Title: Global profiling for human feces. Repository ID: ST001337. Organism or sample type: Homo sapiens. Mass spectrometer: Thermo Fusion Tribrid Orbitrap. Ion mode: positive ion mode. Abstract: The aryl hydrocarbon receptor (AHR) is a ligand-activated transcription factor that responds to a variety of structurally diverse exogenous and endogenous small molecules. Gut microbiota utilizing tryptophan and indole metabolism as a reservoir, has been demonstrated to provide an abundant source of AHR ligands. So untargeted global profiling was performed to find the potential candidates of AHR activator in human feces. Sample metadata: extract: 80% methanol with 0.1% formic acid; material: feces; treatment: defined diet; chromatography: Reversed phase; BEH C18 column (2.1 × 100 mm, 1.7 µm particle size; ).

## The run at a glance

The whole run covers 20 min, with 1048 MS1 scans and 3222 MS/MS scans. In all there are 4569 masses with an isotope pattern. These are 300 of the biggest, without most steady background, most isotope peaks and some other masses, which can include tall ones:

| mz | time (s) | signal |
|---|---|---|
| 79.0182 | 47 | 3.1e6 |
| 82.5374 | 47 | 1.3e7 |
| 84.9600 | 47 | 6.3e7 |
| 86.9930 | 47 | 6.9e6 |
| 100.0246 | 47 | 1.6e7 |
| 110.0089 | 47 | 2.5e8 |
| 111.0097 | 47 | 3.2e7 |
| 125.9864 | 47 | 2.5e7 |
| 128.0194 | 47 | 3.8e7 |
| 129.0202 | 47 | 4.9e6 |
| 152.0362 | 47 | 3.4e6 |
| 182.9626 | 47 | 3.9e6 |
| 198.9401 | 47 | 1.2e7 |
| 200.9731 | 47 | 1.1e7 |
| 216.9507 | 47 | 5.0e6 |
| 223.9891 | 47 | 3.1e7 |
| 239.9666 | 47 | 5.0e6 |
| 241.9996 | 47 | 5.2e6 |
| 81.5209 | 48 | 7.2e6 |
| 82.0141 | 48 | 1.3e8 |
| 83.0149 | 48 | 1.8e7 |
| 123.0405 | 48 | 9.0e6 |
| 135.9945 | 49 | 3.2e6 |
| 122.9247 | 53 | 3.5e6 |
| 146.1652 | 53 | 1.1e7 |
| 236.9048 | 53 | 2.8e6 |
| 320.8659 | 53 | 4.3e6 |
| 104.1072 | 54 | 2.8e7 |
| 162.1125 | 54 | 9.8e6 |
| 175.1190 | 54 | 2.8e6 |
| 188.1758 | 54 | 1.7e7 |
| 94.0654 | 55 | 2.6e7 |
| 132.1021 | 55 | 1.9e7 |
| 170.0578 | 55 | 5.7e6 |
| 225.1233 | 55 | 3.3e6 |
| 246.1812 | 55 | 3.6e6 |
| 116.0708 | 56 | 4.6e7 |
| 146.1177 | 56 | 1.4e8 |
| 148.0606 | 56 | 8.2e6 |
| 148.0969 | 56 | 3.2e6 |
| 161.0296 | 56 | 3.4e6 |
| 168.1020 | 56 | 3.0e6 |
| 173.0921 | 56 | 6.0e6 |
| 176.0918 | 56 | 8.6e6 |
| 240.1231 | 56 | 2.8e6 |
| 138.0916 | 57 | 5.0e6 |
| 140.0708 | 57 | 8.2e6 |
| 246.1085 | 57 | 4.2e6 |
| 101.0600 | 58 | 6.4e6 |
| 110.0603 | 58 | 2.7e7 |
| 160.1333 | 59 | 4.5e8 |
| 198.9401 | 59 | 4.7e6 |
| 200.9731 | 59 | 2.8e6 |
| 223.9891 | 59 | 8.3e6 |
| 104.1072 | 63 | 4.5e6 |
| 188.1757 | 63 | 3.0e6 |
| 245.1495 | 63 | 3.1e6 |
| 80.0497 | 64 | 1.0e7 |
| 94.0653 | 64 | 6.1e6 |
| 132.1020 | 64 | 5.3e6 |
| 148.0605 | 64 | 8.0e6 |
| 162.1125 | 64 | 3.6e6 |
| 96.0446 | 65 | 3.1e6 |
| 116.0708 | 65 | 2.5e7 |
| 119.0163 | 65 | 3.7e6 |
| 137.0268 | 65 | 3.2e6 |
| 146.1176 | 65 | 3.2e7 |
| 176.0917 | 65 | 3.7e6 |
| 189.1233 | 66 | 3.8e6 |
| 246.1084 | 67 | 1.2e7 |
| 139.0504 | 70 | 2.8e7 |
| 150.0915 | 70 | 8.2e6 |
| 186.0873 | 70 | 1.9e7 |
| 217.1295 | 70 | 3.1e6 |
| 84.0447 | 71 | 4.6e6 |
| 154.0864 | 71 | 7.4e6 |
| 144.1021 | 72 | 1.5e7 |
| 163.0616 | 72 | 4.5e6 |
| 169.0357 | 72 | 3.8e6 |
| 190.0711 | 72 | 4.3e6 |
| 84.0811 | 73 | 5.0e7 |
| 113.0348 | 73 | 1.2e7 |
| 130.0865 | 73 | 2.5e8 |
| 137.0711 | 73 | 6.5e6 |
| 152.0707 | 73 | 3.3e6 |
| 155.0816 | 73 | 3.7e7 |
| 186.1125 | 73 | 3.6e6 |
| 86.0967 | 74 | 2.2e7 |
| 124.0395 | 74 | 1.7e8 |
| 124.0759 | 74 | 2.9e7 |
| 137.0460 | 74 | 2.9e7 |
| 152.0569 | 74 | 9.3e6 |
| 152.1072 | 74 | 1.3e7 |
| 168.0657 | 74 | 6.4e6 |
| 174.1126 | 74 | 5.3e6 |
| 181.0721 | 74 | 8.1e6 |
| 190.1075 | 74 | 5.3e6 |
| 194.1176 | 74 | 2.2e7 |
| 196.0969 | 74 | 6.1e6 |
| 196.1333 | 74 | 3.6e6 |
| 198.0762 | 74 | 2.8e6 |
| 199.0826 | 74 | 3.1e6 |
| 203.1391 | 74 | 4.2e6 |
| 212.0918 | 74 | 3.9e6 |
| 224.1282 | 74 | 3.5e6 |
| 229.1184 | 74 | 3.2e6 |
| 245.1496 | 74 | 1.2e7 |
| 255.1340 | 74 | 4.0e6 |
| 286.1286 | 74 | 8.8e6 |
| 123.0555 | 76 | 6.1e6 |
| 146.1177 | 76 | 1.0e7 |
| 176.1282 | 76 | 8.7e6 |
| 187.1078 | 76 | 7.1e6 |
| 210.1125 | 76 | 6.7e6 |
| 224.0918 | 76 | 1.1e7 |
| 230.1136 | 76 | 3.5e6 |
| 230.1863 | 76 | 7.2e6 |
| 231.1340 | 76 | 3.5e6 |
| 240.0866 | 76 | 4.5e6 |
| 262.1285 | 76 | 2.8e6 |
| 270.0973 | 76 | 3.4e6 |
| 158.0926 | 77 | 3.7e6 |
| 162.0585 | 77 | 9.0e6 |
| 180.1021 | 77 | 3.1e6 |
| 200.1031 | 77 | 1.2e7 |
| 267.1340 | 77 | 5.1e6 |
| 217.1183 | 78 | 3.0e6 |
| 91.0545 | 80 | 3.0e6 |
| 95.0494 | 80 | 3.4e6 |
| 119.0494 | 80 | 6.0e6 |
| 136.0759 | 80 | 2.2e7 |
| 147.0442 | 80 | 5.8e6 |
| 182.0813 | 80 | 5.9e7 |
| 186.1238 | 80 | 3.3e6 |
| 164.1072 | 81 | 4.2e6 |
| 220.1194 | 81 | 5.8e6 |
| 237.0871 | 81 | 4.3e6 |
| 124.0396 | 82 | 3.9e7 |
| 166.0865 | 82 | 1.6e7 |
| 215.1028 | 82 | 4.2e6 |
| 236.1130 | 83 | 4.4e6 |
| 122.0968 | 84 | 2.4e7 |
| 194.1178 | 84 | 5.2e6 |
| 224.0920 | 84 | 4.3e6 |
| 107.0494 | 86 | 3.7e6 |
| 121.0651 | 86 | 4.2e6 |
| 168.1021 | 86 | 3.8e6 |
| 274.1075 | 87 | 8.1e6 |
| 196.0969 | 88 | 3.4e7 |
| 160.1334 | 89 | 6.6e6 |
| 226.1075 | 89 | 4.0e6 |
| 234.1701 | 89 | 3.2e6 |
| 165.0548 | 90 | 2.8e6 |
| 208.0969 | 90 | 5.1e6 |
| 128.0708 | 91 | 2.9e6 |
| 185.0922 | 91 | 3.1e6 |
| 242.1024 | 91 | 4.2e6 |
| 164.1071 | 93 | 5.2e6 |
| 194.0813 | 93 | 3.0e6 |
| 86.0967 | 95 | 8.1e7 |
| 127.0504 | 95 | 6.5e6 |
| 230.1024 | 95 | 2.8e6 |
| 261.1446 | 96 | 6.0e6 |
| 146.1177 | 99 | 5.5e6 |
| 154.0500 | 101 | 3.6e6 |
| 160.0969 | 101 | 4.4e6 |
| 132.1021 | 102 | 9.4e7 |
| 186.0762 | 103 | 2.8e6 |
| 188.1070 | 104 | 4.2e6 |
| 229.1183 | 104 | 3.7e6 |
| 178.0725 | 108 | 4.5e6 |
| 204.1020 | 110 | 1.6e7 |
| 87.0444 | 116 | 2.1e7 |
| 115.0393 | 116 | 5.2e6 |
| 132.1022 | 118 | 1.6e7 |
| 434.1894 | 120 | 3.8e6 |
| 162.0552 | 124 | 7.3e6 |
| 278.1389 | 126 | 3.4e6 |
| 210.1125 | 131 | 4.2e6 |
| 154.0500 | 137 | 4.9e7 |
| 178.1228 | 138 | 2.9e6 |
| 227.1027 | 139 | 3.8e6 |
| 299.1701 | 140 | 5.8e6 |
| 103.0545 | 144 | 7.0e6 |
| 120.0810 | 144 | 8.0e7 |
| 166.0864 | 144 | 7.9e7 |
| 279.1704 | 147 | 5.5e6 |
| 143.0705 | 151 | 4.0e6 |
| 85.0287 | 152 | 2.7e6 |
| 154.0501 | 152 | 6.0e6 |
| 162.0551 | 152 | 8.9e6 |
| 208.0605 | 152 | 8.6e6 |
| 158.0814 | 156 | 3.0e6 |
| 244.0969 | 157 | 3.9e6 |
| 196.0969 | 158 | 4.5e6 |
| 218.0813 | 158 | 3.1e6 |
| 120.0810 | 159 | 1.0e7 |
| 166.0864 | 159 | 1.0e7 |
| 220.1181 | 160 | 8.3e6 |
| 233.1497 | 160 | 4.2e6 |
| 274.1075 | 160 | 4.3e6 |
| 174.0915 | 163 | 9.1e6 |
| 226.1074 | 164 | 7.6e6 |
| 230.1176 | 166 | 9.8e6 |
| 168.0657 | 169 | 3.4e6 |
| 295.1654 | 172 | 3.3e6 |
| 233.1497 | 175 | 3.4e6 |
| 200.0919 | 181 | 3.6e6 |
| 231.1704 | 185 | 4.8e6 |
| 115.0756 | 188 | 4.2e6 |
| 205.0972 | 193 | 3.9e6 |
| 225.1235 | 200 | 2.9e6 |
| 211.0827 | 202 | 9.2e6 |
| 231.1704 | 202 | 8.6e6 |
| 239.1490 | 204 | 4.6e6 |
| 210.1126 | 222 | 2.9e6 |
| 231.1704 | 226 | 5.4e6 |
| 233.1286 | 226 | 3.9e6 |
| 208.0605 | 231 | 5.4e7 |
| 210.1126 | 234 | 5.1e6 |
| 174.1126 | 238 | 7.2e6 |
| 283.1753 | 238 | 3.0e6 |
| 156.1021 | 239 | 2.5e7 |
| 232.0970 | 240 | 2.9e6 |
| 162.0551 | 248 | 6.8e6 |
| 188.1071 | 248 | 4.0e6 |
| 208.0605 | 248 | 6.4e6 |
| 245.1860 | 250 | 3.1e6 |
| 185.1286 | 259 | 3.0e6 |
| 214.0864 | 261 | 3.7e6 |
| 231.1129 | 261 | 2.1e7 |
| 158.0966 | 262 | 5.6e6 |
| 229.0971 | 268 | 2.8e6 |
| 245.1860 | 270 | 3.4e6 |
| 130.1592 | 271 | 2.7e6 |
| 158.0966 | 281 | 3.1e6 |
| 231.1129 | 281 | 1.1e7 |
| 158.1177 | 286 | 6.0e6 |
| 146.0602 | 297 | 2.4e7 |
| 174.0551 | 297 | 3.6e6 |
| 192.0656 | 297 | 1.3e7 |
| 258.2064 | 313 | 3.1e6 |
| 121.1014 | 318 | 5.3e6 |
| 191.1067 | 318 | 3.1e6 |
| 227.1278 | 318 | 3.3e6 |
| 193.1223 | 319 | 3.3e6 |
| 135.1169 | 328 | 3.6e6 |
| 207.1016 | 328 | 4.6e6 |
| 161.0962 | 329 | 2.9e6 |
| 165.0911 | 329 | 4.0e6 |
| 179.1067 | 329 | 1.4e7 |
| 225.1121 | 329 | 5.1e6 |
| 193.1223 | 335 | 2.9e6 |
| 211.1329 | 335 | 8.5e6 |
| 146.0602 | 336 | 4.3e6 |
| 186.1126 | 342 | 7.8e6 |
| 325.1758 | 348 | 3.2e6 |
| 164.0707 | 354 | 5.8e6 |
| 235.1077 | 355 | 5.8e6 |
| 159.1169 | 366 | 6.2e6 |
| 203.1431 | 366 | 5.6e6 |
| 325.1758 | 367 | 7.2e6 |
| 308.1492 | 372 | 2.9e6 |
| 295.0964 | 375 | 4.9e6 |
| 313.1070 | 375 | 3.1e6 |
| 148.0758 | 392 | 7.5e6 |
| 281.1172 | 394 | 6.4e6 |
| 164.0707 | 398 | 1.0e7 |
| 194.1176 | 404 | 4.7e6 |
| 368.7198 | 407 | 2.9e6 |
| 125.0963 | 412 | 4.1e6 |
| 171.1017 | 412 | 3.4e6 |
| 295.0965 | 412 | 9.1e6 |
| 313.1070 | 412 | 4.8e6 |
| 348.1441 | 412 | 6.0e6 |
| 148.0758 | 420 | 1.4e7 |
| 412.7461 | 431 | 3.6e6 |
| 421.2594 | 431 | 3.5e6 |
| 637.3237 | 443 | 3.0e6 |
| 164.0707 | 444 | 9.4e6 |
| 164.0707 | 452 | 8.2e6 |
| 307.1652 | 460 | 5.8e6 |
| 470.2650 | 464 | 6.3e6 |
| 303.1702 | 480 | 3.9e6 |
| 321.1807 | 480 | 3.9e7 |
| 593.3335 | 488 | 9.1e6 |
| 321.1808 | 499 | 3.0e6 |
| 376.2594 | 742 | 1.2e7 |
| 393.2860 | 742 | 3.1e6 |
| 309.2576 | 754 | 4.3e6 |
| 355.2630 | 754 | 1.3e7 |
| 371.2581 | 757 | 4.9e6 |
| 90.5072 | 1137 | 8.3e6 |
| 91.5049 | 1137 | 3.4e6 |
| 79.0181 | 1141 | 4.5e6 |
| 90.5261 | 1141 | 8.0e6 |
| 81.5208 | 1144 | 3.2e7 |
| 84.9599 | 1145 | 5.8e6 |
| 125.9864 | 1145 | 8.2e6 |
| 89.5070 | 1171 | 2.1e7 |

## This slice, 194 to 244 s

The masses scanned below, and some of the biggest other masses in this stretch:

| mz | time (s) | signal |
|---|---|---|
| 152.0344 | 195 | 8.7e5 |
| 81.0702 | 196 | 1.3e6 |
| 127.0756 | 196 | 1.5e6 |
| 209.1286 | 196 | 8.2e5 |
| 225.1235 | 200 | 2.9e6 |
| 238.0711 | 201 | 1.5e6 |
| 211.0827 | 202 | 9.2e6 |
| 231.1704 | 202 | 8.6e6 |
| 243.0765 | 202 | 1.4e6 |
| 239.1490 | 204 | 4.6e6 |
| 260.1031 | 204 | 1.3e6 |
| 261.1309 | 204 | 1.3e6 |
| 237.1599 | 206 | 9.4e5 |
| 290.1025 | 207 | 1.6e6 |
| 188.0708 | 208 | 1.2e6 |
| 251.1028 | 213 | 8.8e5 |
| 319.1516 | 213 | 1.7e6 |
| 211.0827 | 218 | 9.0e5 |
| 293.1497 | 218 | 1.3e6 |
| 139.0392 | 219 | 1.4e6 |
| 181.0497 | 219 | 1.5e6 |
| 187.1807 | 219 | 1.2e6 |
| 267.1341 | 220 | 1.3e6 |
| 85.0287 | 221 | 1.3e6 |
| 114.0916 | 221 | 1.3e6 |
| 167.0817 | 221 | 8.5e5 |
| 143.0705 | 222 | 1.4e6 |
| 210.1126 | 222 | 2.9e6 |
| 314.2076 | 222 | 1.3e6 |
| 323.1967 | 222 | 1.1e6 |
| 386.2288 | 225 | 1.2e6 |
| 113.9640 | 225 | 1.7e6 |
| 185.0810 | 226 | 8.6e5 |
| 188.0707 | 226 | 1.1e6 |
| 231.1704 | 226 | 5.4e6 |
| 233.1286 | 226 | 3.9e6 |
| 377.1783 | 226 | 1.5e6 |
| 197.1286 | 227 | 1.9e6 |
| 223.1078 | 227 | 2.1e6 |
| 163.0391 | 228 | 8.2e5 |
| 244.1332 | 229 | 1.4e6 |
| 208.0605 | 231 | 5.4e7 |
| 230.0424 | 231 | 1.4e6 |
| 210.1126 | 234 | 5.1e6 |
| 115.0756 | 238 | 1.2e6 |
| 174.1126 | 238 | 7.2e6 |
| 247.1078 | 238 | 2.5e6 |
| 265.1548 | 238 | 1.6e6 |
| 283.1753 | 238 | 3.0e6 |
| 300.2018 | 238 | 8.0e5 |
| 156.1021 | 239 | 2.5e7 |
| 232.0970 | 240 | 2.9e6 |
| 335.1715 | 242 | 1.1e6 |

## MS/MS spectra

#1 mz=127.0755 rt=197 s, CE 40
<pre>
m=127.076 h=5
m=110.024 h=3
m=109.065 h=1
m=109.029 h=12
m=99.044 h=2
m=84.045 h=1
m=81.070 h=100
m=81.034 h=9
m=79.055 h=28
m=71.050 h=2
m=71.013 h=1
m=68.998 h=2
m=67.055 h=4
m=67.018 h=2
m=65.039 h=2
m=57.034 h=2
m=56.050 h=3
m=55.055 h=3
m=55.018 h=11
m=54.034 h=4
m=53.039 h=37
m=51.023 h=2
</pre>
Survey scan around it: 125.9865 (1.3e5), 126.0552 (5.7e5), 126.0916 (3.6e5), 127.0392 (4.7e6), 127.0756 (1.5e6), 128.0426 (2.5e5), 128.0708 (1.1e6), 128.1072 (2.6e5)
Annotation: The ion is C7H11O2+.
Peak assignments:
- 53.039 C4H5+ (C3H6O2 lost)
- 55.018 C3H3O+ (C4H8O lost)
- 79.055 C6H7+ (CH4O2 lost)
- 81.034 C5H5O+ (C2H6O lost)
- 81.070 C6H9+ (CH2O2 lost)
- 127.076 precursor

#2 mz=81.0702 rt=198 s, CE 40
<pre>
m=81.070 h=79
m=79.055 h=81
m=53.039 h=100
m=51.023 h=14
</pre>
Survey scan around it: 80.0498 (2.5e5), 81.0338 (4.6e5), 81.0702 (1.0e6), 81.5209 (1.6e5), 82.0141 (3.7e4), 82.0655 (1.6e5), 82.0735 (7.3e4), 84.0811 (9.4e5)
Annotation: The ion is C6H9+.
Peak assignments:
- 51.023 C4H3+ (C2H6 lost)
- 53.039 C4H5+ (C2H4 lost)
- 81.070 precursor

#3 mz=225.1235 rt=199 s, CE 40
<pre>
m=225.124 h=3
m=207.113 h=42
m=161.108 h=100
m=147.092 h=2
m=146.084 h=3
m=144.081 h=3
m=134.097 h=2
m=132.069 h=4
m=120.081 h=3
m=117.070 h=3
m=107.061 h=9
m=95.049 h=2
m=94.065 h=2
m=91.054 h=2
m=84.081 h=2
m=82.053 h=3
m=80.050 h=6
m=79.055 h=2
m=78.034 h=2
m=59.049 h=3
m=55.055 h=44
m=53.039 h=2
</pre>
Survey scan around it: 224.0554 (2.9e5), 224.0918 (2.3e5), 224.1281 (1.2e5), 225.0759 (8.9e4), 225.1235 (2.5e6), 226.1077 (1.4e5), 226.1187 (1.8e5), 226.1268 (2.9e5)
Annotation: Likely formula C11H16N2O3 ([M+H]+, ion C11H17N2O3+).
Peak assignments:
- 55.055 C4H7+
- 80.050 C5H6N+
- 107.061 C6H7N2+
- 161.108 C10H13N2+ (CH2O2 + H2O lost)
- 207.113 C11H15N2O2+ (H2O lost)
- 225.124 precursor

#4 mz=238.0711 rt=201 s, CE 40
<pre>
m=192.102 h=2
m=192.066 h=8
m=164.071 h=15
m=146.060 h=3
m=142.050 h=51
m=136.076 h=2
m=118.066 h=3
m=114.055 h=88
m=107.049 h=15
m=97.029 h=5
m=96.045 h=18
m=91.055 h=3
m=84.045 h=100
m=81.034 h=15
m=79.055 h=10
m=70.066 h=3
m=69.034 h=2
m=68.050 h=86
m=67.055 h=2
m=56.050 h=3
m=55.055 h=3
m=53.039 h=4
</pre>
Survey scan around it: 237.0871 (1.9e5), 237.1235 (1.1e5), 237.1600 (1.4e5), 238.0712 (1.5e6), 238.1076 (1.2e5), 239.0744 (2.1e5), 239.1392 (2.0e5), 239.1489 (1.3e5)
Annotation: [M+H]+ of C11H11NO5; best candidate, uncertain: O=C(CN1C(=O)CCC1C(=O)O)c1ccco1. Class: Carboxylic acids and derivatives.
Peak assignments:
- 68.050 C4H6N+
- 79.055 C6H7+
- 81.034 C5H5O+
- 84.045 C4H6NO+
- 96.045 C5H6NO+
- 97.029 C5H5O2+
- 107.049 C7H7O+
- 114.055 C5H8NO2+
- 142.050 C6H8NO3+ (C5H4O2 lost)
- 164.071 C9H10NO2+ (C2H2O3 lost)
- 192.066 C10H10NO3+ (CH2O2 lost)
Candidates for C11H11NO5 [M+H]+, with the chance of each:
- O=C(CN1C(=O)CCC1C(=O)O)c1ccco1: 0.53
- not listed: 0.47

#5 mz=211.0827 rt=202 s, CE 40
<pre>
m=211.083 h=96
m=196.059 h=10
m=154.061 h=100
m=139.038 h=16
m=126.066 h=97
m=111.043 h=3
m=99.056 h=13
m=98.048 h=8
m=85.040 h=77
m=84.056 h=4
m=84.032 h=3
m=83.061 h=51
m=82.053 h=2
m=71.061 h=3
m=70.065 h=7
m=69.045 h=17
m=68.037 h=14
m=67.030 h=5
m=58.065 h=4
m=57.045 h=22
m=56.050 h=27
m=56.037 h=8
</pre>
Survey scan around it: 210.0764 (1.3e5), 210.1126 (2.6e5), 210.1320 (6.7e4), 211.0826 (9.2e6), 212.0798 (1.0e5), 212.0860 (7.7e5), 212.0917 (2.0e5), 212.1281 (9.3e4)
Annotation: C8H10N4O3, seen as [M+H]+. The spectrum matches 1,3,7-trimethyluric acid, c12c(=O)n(C)c(=O)n(C)c1[nH]c(=O)n2C (MSI level 2). (Organoheterocyclic compounds > Imidazopyrimidines).
Peak assignments:
- 56.050 C3H6N+
- 57.045 C2H5N2+
- 58.065 C3H8N+
- 67.030 C3H3N2+
- 69.045 C3H5N2+
- 71.061 C3H7N2+
- 83.061 C4H7N2+
- 85.040 C3H5N2O+
- 99.056 C4H7N2O+
- 126.066 C5H8N3O+ (C3H3NO2 lost)
- 139.038 C5H5N3O2+•
- 154.061 C6H8N3O2+ (C2H3NO lost)
- 196.059 C7H8N4O3+•
- 211.083 precursor

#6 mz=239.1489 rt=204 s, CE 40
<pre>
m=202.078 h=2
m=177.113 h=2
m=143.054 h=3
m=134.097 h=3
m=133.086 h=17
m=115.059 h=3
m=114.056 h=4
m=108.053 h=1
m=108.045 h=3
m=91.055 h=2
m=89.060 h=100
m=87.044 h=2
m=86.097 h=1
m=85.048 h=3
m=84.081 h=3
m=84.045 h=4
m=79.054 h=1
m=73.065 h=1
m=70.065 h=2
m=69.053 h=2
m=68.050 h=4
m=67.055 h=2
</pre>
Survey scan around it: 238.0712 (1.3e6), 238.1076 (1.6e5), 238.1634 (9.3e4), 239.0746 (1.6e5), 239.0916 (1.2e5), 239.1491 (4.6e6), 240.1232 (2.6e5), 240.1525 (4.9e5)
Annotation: The ion is C10H23O6+.
Peak assignments:
- 89.060 C4H9O2+
- 133.086 C6H13O3+
Candidates for C10H22O6 [M+H]+, with the chance of each:
- pentaethylene glycol, OCCOCCOCCOCCOCCO: 0.44
- not listed: 0.56

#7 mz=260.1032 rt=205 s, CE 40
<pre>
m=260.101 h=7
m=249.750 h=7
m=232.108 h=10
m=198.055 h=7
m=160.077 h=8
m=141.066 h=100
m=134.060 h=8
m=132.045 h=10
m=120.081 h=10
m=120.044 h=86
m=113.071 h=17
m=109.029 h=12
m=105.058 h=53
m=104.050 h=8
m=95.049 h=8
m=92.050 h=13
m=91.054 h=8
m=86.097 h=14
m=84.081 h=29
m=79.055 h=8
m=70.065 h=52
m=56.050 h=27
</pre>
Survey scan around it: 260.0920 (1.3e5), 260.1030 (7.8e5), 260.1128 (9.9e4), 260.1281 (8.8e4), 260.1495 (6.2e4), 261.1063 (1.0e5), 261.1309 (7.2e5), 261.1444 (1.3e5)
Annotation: Best ion formula, uncertain: C13H14N3O3+.
Peak assignments:
- 56.050 C3H6N+
- 70.065 C4H8N+
- 79.055 C6H7+
- 84.081 C5H10N+
- 91.054 C7H7+
- 92.050 C6H6N+
- 95.049 C6H7O+
- 104.050 C7H6N+
- 105.058 C7H7N+•
- 109.029 C6H5O2+
- 113.071 C5H9N2O+
- 120.044 C7H6NO+
- 120.081 C8H10N+
- 132.045 C8H6NO+
- 134.060 C8H8NO+
- 141.066 C6H9N2O2+
- 160.077 C10H10NO+
- 198.055 C12H8NO2+ (CH6N2O lost)
- 232.108 C12H14N3O2+ (CO lost)
- 260.101 precursor

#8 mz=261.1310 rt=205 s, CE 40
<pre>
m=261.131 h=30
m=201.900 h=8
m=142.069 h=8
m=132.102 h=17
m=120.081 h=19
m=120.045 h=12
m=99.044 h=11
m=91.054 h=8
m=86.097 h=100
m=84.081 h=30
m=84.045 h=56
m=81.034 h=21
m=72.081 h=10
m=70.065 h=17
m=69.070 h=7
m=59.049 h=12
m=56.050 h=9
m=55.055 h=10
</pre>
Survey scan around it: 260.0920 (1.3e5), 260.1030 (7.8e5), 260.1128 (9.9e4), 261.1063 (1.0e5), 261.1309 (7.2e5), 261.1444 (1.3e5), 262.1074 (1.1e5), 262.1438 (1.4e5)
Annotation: No annotation.

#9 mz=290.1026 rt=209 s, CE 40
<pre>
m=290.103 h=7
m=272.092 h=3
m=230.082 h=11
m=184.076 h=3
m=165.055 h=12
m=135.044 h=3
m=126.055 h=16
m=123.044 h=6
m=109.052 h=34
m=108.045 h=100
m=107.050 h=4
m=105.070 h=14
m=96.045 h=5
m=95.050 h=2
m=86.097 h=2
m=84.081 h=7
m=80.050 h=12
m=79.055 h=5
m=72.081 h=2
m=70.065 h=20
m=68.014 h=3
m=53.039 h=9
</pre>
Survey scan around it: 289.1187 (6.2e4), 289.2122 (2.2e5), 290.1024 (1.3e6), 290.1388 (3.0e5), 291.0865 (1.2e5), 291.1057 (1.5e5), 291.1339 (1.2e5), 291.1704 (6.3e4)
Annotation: Best ion formula, uncertain: C15H16NO5+.
Peak assignments:
- 53.039 C4H5+
- 70.065 C4H8N+
- 79.055 C6H7+
- 80.050 C5H6N+
- 84.081 C5H10N+
- 96.045 C5H6NO+
- 105.070 C8H9+
- 108.045 C6H6NO+
- 109.052 C6H7NO+•
- 123.044 C7H7O2+
- 126.055 C6H8NO2+
- 165.055 C9H9O3+
- 230.082 C13H12NO3+ (C2H4O2 lost)
- 290.103 precursor

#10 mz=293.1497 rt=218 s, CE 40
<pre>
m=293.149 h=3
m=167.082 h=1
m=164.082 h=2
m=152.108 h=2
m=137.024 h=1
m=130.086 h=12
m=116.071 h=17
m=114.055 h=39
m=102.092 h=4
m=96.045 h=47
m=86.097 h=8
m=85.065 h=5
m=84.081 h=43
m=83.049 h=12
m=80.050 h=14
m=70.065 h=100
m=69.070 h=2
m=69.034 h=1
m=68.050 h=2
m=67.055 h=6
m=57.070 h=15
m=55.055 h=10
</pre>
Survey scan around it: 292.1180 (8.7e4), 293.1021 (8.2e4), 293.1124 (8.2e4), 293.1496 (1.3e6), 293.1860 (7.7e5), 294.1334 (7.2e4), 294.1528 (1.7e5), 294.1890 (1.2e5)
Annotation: Best ion formula, uncertain: C15H21N2O4+. This spectrum alone may not be enough to confirm it.
Peak assignments:
- 55.055 C4H7+
- 57.070 C4H9+
- 67.055 C5H7+
- 70.065 C4H8N+
- 80.050 C5H6N+
- 83.049 C5H7O+
- 84.081 C5H10N+
- 85.065 C5H9O+
- 86.097 C5H12N+
- 96.045 C5H6NO+
- 114.055 C5H8NO2+
- 116.071 C5H10NO2+
- 130.086 C6H12NO2+
- 293.149 precursor

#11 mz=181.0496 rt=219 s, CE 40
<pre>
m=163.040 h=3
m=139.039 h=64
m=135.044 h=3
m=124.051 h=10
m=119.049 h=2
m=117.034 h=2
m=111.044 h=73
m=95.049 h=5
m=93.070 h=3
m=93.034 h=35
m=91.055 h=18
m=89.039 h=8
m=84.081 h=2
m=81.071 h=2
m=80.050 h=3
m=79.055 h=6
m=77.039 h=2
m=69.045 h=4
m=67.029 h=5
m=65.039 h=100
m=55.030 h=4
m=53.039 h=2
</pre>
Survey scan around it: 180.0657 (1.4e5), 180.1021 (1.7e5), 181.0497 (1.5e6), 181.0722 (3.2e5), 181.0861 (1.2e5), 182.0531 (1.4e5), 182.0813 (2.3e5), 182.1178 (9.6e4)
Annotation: The ion is C9H9O4+.
Peak assignments:
- 65.039 C5H5+
- 79.055 C6H7+
- 89.039 C7H5+ (C2H4O4 lost)
- 91.055 C7H7+ (C2H2O4 lost)
- 93.034 C6H5O+ (C3H4O3 lost)
- 95.049 C6H7O+ (C3H2O3 lost)
- 111.044 C6H7O2+ (C3H2O2 lost)
- 139.039 C7H7O3+ (C2H2O lost)

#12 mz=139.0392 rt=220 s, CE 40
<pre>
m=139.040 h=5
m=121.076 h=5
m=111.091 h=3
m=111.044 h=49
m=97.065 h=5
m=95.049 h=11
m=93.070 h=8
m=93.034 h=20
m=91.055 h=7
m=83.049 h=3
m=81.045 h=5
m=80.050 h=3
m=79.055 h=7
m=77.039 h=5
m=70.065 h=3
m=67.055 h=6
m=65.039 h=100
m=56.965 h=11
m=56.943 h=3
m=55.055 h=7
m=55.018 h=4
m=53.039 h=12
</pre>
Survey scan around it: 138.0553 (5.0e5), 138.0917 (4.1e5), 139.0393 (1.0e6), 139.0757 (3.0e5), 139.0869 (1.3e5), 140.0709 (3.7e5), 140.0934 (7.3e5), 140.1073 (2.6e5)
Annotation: The ion is C7H7O3+.
Peak assignments:
- 53.039 C4H5+ (C3H2O3 lost)
- 55.055 C4H7+ (C3O3 lost)
- 65.039 C5H5+ (C2H2O3 lost)
- 67.055 C5H7+ (C2O3 lost)
- 77.039 C6H5+ (CH2O3 lost)
- 93.034 C6H5O+ (CH2O2 lost)
- 95.049 C6H7O+ (CO2 lost)
- 111.044 C6H7O2+ (CO lost)
- 139.040 precursor

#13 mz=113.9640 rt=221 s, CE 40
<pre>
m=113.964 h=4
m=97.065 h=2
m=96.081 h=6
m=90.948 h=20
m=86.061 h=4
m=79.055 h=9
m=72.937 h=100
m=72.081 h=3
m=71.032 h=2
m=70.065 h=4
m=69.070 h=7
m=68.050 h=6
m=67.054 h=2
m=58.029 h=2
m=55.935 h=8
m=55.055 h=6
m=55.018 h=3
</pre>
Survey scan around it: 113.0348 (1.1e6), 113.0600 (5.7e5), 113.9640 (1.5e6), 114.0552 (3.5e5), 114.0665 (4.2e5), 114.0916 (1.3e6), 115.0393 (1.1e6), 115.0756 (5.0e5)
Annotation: Probably not a sample metabolite as such: iron adduct ion, FeC2H4NO+. The spectrum may be mixed.

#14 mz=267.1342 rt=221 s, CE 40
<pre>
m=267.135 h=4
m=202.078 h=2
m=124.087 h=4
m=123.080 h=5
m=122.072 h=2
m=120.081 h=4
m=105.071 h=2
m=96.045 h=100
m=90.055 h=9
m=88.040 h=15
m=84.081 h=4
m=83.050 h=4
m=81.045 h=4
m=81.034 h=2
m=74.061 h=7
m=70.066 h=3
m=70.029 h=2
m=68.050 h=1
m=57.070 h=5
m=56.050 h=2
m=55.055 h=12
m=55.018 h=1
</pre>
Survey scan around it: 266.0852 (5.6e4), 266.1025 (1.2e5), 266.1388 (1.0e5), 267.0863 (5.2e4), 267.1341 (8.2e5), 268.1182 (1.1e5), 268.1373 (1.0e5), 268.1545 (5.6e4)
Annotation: The ion is C13H19N2O4+. Class: Carboxylic acids and derivatives.
Peak assignments:
- 55.055 C4H7+
- 57.070 C4H9+
- 74.061 C3H8NO+
- 88.040 C3H6NO2+
- 90.055 C3H8NO2+
- 96.045 C5H6NO+
- 267.135 precursor

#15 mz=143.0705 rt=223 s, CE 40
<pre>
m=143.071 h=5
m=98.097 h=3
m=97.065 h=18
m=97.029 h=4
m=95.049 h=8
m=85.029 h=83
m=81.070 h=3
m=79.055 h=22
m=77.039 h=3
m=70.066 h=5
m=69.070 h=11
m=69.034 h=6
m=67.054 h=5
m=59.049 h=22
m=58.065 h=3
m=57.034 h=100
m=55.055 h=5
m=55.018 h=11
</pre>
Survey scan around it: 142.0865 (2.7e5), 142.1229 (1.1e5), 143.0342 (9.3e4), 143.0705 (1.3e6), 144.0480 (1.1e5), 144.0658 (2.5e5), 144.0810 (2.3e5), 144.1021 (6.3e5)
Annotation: The ion is C7H11O3+.
Peak assignments:
- 55.018 C3H3O+ (C4H8O2 lost)
- 55.055 C4H7+ (C3H4O3 lost)
- 57.034 C3H5O+ (C4H6O2 lost)
- 59.049 C3H7O+ (C4H4O2 lost)
- 67.054 C5H7+ (C2H4O3 lost)
- 69.034 C4H5O+ (C3H6O2 lost)
- 69.070 C5H9+ (C2H2O3 lost)
- 79.055 C6H7+ (CH2O2 + H2O lost)
- 85.029 C4H5O2+ (C3H6O lost)
- 95.049 C6H7O+ (CH4O2 lost)
- 97.029 C5H5O2+ (C2H6O lost)
- 97.065 C6H9O+ (CH2O2 lost)
- 143.071 precursor

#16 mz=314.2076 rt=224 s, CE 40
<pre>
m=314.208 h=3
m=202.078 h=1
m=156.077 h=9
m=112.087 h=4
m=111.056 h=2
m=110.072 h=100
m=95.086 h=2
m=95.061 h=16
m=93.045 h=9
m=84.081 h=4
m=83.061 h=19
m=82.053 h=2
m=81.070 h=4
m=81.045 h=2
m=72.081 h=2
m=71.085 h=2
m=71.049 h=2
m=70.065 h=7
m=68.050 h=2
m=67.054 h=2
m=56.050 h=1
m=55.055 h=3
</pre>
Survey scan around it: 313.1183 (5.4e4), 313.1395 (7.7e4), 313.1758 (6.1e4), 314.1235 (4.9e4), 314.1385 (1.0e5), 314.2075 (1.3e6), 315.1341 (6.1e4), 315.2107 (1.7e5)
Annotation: Best ion formula, uncertain: C15H28N3O4+.
Peak assignments:
- 70.065 C4H8N+
- 83.061 C4H7N2+
- 93.045 C5H5N2+
- 95.061 C5H7N2+
- 110.072 C5H8N3+
- 156.077 C6H10N3O2+
- 314.208 precursor

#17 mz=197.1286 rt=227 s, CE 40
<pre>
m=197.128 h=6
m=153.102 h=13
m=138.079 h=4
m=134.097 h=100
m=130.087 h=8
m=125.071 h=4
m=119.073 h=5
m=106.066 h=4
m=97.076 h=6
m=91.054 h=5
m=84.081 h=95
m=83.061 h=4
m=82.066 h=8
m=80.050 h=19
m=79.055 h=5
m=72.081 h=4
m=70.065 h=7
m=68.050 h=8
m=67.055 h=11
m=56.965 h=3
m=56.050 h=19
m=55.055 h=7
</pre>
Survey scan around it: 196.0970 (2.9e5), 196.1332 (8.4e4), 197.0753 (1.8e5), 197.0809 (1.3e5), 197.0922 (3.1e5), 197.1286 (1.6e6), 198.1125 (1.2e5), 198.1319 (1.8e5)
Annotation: Likely formula C10H16N2O2 ([M+H]+, ion C10H17N2O2+). Class: Carboxylic acids and derivatives.
Peak assignments:
- 55.055 C4H7+
- 56.050 C3H6N+
- 67.055 C5H7+
- 68.050 C4H6N+
- 70.065 C4H8N+
- 79.055 C6H7+
- 80.050 C5H6N+
- 82.066 C5H8N+
- 83.061 C4H7N2+
- 84.081 C5H10N+
- 91.054 C7H7+
- 97.076 C5H9N2+
- 106.066 C7H8N+ (C3H9NO2 lost)
- 130.087 C6H12NO2+ (C4H5N lost)
- 134.097 C9H12N+ (CH5NO2 lost)
- 153.102 C8H13N2O+ (C2H4O lost)
- 197.128 precursor
Candidates for C10H16N2O2 [M+H]+, with the chance of each:
- alpha-Amino-1H-pyrrole-1-hexanoic acid, NC(CCCCn1cccc1)C(=O)O: 0.36
- C=CC#CNCCCCC(N)C(=O)O (in silico): 0.08
- not listed: 0.56

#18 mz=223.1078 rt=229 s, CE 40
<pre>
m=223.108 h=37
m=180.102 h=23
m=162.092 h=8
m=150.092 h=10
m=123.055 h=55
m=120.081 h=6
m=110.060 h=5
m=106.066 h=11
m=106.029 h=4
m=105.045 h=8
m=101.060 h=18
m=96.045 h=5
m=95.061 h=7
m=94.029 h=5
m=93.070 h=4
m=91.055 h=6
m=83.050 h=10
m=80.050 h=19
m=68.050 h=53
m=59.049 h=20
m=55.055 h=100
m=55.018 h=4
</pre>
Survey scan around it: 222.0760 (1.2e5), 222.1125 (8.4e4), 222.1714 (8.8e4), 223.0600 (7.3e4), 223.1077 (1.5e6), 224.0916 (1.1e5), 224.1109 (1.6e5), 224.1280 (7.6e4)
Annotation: The ion is C11H15N2O3+.
Peak assignments:
- 55.055 C4H7+
- 59.049 C3H7O+
- 68.050 C4H6N+
- 80.050 C5H6N+
- 83.050 C5H7O+
- 91.055 C7H7+
- 94.029 C5H4NO+
- 95.061 C5H7N2+
- 96.045 C5H6NO+
- 101.060 C5H9O2+
- 105.045 C6H5N2+
- 106.029 C6H4NO+
- 106.066 C7H8N+
- 110.060 C6H8NO+
- 120.081 C8H10N+
- 123.055 C6H7N2O+
- 150.092 C9H12NO+ (C2H3NO2 lost)
- 162.092 C10H12NO+ (CH3NO2 lost)
- 180.102 C10H14NO2+ (HNCO lost)
- 223.108 precursor

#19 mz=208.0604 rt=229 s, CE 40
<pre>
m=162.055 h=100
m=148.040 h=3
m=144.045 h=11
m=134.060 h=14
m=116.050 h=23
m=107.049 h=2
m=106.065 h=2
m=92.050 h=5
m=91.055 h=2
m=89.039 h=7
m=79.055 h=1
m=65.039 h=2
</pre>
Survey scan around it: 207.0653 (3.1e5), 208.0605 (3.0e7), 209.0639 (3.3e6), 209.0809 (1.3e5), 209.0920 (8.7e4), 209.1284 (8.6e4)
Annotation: Likely formula C10H9NO4 ([M+H]+, ion C10H10NO4+). Class: Indoles and derivatives.
Peak assignments:
- 89.039 C7H5+
- 92.050 C6H6N+
- 116.050 C8H6N+ (C2H4O4 lost)
- 134.060 C8H8NO+ (C2H2O3 lost)
- 144.045 C9H6NO+ (CH2O2 + H2O lost)
- 162.055 C9H8NO2+ (CH2O2 lost)
Candidates for C10H9NO4 [M+H]+, with the chance of each:
- 2-(7-hydroxy-2-oxo-1,3-dihydroindol-3-yl)acetic acid, O=C(O)CC1C(=O)Nc2c(O)cccc21: 0.14
- 2-(6-hydroxy-2-oxo-1,3-dihydroindol-3-yl)acetic acid, O=C(O)CC1C(=O)Nc2cc(O)ccc21: 0.05
- 2-(5-hydroxy-2-oxo-1,3-dihydroindol-3-yl)acetic acid, O=C(O)CC1C(=O)Nc2ccc(O)cc21 (in silico): 0.03
- not listed: 0.78

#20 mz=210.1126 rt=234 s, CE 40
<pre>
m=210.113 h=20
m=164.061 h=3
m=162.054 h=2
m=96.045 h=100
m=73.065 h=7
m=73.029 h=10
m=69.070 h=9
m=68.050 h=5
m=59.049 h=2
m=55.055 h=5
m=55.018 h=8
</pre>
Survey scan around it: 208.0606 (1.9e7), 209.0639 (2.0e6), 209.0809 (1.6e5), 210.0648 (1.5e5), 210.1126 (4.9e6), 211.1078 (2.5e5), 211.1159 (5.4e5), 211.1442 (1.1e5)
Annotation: Best ion formula, uncertain: C11H16NO3+.
Peak assignments:
- 55.018 C3H3O+
- 55.055 C4H7+
- 68.050 C4H6N+
- 69.070 C5H9+
- 73.029 C3H5O2+
- 73.065 C4H9O+
- 96.045 C5H6NO+
- 210.113 precursor
Candidates for C11H15NO3 [M+H]+, with the chance of each:
- 6-(4-oxo-1-pyridinyl)hexanoic acid, O=C(O)CCCCCn1ccc(=O)cc1: 0.11
- 6-pyridin-3-yloxyhexanoic acid, O=C(O)CCCCCOc1cccnc1: 0.05
- not listed: 0.84

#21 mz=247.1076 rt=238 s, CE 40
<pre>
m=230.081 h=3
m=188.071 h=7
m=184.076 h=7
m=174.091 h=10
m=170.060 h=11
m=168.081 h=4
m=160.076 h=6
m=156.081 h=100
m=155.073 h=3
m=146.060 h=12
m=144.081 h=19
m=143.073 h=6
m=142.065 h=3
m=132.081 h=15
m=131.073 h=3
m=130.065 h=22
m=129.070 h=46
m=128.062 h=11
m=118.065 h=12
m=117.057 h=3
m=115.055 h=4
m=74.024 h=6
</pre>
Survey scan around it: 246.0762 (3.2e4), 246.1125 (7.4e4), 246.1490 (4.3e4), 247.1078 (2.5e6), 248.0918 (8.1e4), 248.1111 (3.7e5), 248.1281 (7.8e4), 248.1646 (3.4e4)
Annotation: Likely formula C13H14N2O3 ([M+H]+, ion C13H15N2O3+).
Peak assignments:
- 74.024 C2H4NO2+
- 118.065 C8H8N+
- 128.062 C10H8+•
- 129.070 C10H9+
- 130.065 C9H8N+
- 132.081 C9H10N+
- 144.081 C10H10N+
- 146.060 C9H8NO+
- 156.081 C11H10N+ (C2H5NO3 lost)
- 160.076 C10H10NO+ (C3H5NO2 lost)
- 170.060 C11H8NO+ (C2H7NO2 lost)
- 174.091 C11H12NO+ (C2H3NO2 lost)
- 184.076 C12H10NO+ (CH5NO2 lost)
- 188.071 C11H10NO2+ (C2H5NO lost)
Candidates for C13H14N2O3 [M+H]+, with the chance of each:
- O=C(O)C1Cc2c([nH]c3ccccc23)C(CO)N1: 0.38
- 3-(2-acetyl-1H-indol-3-yl)-2-aminopropanoic acid, CC(=O)c1[nH]c2ccccc2c1CC(N)C(=O)O: 0.04
- 3-(3-acetylindol-3-yl)-2-aminopropanoic acid, CC(=O)C1(CC(N)C(=O)O)C=Nc2ccccc21: 0.03
- not listed: 0.55

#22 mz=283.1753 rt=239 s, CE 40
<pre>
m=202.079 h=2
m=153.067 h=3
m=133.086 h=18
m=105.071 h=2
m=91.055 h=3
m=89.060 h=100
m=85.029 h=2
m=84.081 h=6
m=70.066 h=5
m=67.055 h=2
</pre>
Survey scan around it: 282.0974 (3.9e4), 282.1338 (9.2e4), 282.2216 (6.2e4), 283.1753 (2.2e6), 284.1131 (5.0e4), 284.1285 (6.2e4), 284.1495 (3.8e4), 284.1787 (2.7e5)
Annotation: [M+H]+ of C12H26O7: Hexaethylene glycol, OCCOCCOCCOCCOCCOCCO. Class: Organooxygen compounds.
Peak assignments:
- 89.060 C4H9O2+
- 133.086 C6H13O3+
Candidates for C12H26O7 [M+H]+, with the chance of each:
- Hexaethylene glycol, OCCOCCOCCOCCOCCOCCO: 0.92
- not listed: 0.08

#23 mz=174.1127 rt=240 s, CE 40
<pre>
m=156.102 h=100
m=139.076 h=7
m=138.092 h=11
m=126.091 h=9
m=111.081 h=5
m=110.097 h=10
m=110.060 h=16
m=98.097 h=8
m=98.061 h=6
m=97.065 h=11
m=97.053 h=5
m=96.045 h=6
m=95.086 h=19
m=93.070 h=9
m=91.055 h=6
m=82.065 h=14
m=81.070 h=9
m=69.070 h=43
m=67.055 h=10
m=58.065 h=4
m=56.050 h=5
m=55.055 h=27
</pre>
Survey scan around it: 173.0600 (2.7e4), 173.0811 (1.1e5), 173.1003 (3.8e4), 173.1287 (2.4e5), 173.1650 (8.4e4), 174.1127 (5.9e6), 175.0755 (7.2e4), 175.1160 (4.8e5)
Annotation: Likely formula C8H15NO3 ([M+H]+, ion C8H16NO3+).
Peak assignments:
- 55.055 C4H7+
- 56.050 C3H6N+
- 58.065 C3H8N+
- 67.055 C5H7+
- 69.070 C5H9+
- 81.070 C6H9+ (C2H7NO3 lost)
- 82.065 C5H8N+ (C3H8O3 lost)
- 91.055 C7H7+
- 93.070 C7H9+
- 95.086 C7H11+ (CH5NO3 lost)
- 96.045 C5H6NO+
- 97.065 C6H9O+ (C2H7NO2 lost)
- 98.061 C5H8NO+ (C3H8O2 lost)
- 98.097 C6H12N+ (C2H4O3 lost)
- 110.060 C6H8NO+
- 110.097 C7H12N+ (CH2O2 + H2O lost)
- 111.081 C7H11O+ (CH5NO2 lost)
- 126.091 C7H12NO+ (CH4O2 lost)
- 138.092 C8H12NO+ (2 H2O lost)
- 139.076 C8H11O2+ (H2O + NH3 lost)
- 156.102 C8H14NO2+ (H2O lost)

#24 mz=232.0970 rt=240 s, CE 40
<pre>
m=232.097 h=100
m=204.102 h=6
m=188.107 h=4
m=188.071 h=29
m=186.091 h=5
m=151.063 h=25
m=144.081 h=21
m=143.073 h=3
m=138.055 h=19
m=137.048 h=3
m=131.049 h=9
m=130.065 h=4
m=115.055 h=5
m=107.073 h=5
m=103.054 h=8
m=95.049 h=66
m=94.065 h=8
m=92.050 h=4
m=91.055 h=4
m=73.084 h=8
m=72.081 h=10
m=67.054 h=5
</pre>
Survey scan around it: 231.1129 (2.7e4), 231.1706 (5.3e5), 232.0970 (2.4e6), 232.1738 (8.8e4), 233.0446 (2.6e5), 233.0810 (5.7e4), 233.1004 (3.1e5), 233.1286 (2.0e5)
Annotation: Best ion formula, uncertain: C13H14NO3+.
Peak assignments:
- 67.054 C5H7+
- 91.055 C7H7+
- 92.050 C6H6N+
- 94.065 C6H8N+
- 95.049 C6H7O+
- 103.054 C8H7+
- 115.055 C9H7+
- 130.065 C9H8N+
- 131.049 C9H7O+
- 138.055 C7H8NO2+ (C6H6O lost)
- 144.081 C10H10N+ (C3H4O3 lost)
- 151.063 C8H9NO2+•
- 186.091 C12H12NO+ (CH2O2 lost)
- 188.071 C11H10NO2+ (C2H4O lost)
- 188.107 C12H14NO+ (CO2 lost)
- 204.102 C12H14NO2+ (CO lost)
- 232.097 precursor

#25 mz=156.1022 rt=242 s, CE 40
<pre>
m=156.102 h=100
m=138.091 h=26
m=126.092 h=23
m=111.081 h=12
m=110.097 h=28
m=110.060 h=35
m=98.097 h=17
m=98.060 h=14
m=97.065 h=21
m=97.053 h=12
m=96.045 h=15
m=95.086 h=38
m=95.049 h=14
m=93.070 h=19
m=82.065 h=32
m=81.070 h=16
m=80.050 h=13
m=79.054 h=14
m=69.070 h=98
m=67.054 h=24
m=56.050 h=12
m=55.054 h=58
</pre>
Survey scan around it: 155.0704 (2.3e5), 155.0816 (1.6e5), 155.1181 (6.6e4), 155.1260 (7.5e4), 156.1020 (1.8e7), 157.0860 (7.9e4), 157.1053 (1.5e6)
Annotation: Elutes with scan 23, and together they fit one molecule, C8H15NO3, as [M+H]+ there and [M+H-H2O]+ here. The ion is then C8H14NO2+.
Peak assignments:
- 55.054 C4H7+
- 56.050 C3H6N+
- 67.054 C5H7+ (C3H7NO2 lost)
- 69.070 C5H9+ (C3H5NO2 lost)
- 79.054 C6H7+ (C2H7NO2 lost)
- 80.050 C5H6N+ (C3H8O2 lost)
- 81.070 C6H9+ (C2H5NO2 lost)
- 82.065 C5H8N+ (C3H6O2 lost)
- 93.070 C7H9+ (CH5NO2 lost)
- 95.049 C6H7O+ (C2H7NO lost)
- 95.086 C7H11+ (CH3NO2 lost)
- 96.045 C5H6NO+ (C3H8O lost)
- 97.065 C6H9O+ (C2H5NO lost)
- 98.060 C5H8NO+ (C3H6O lost)
- 98.097 C6H12N+ (C2H2O2 lost)
- 110.060 C6H8NO+ (C2H6O lost)
- 110.097 C7H12N+ (CH2O2 lost)
- 111.081 C7H11O+ (CH3NO lost)
- 126.092 C7H12NO+ (CH2O lost)
- 138.091 C8H12NO+ (H2O lost)
- 156.102 precursor

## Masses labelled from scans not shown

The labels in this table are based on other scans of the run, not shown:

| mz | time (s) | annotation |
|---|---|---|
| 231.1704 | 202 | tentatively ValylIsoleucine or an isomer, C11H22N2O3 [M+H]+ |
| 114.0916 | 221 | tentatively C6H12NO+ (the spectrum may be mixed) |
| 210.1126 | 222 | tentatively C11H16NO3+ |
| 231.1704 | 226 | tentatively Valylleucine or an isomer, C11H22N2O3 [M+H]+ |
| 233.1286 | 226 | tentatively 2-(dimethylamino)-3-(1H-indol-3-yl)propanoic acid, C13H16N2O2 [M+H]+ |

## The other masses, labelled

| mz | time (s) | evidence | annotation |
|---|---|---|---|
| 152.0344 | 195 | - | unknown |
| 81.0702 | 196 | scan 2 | C6H9+ |
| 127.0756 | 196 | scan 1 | C7H11O2+ |
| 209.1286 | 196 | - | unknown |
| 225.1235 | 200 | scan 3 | probably C11H16N2O3 [M+H]+ |
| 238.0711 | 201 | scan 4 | tentatively O=C(CN1C(=O)CCC1C(=O)O)c1ccco1, C11H11NO5 [M+H]+ |
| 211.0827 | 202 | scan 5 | putatively 1,3,7-trimethyluric acid, C8H10N4O3 [M+H]+ |
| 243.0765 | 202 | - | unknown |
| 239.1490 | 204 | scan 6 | C10H23O6+ |
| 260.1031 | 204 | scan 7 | tentatively C13H14N3O3+ |
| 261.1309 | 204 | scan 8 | unknown |
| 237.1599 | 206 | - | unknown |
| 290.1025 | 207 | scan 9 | tentatively C15H16NO5+ |
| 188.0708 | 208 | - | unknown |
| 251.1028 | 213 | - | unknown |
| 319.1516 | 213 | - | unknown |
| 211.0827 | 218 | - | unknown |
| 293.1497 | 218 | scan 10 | tentatively C15H21N2O4+ |
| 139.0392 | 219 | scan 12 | C7H7O3+ |
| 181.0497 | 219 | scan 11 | C9H9O4+ |
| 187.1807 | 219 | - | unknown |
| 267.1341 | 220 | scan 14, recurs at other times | C13H19N2O4+ (perhaps background, or a peak's tail) |
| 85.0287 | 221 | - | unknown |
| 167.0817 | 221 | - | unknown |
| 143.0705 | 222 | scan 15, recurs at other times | C7H11O3+ (perhaps background, or a peak's tail) |
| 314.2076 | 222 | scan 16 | tentatively C15H28N3O4+ |
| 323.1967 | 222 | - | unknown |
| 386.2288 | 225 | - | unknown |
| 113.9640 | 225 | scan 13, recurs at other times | probably an iron adduct ion (perhaps background, or a peak's tail) |
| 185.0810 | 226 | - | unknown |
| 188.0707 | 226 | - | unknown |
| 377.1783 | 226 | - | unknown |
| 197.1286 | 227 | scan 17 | probably C10H16N2O2 [M+H]+ |
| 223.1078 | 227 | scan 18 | C11H15N2O3+ |
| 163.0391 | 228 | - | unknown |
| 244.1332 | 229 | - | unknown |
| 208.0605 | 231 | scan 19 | probably C10H9NO4 [M+H]+ |
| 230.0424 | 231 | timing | probably [M+Na]+ of the molecule that gives 208.0605 (C10H9NO4) |
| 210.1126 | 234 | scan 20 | tentatively C11H16NO3+ |
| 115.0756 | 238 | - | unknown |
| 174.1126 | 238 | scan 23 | probably C8H15NO3 [M+H]+ |
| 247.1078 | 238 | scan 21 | probably C13H14N2O3 [M+H]+ |
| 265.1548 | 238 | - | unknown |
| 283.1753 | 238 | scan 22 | Hexaethylene glycol, C12H26O7 [M+H]+, usually a lab contaminant |
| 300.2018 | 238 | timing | probably [M+NH4]+ of the molecule that gives 283.1753 (Hexaethylene glycol), usually a lab contaminant |
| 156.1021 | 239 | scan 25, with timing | probably [M+H-H2O]+ of the molecule that gives 174.1126 (C8H15NO3) |
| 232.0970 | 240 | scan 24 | tentatively C13H14NO3+ |
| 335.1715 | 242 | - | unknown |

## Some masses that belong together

- At 231 s, 2 masses probably come from one molecule, C10H9NO4: 208.0605 [M+H]+ and 230.0424 [M+Na]+.
- At 238 s, 2 masses probably come from one molecule, Hexaethylene glycol (C12H26O7), usually a lab contaminant: 283.1753 [M+H]+ and 300.2018 [M+NH4]+.
- At 238 s, 2 masses probably come from one molecule, C8H15NO3: 174.1126 [M+H]+ and 156.1021 [M+H-H2O]+.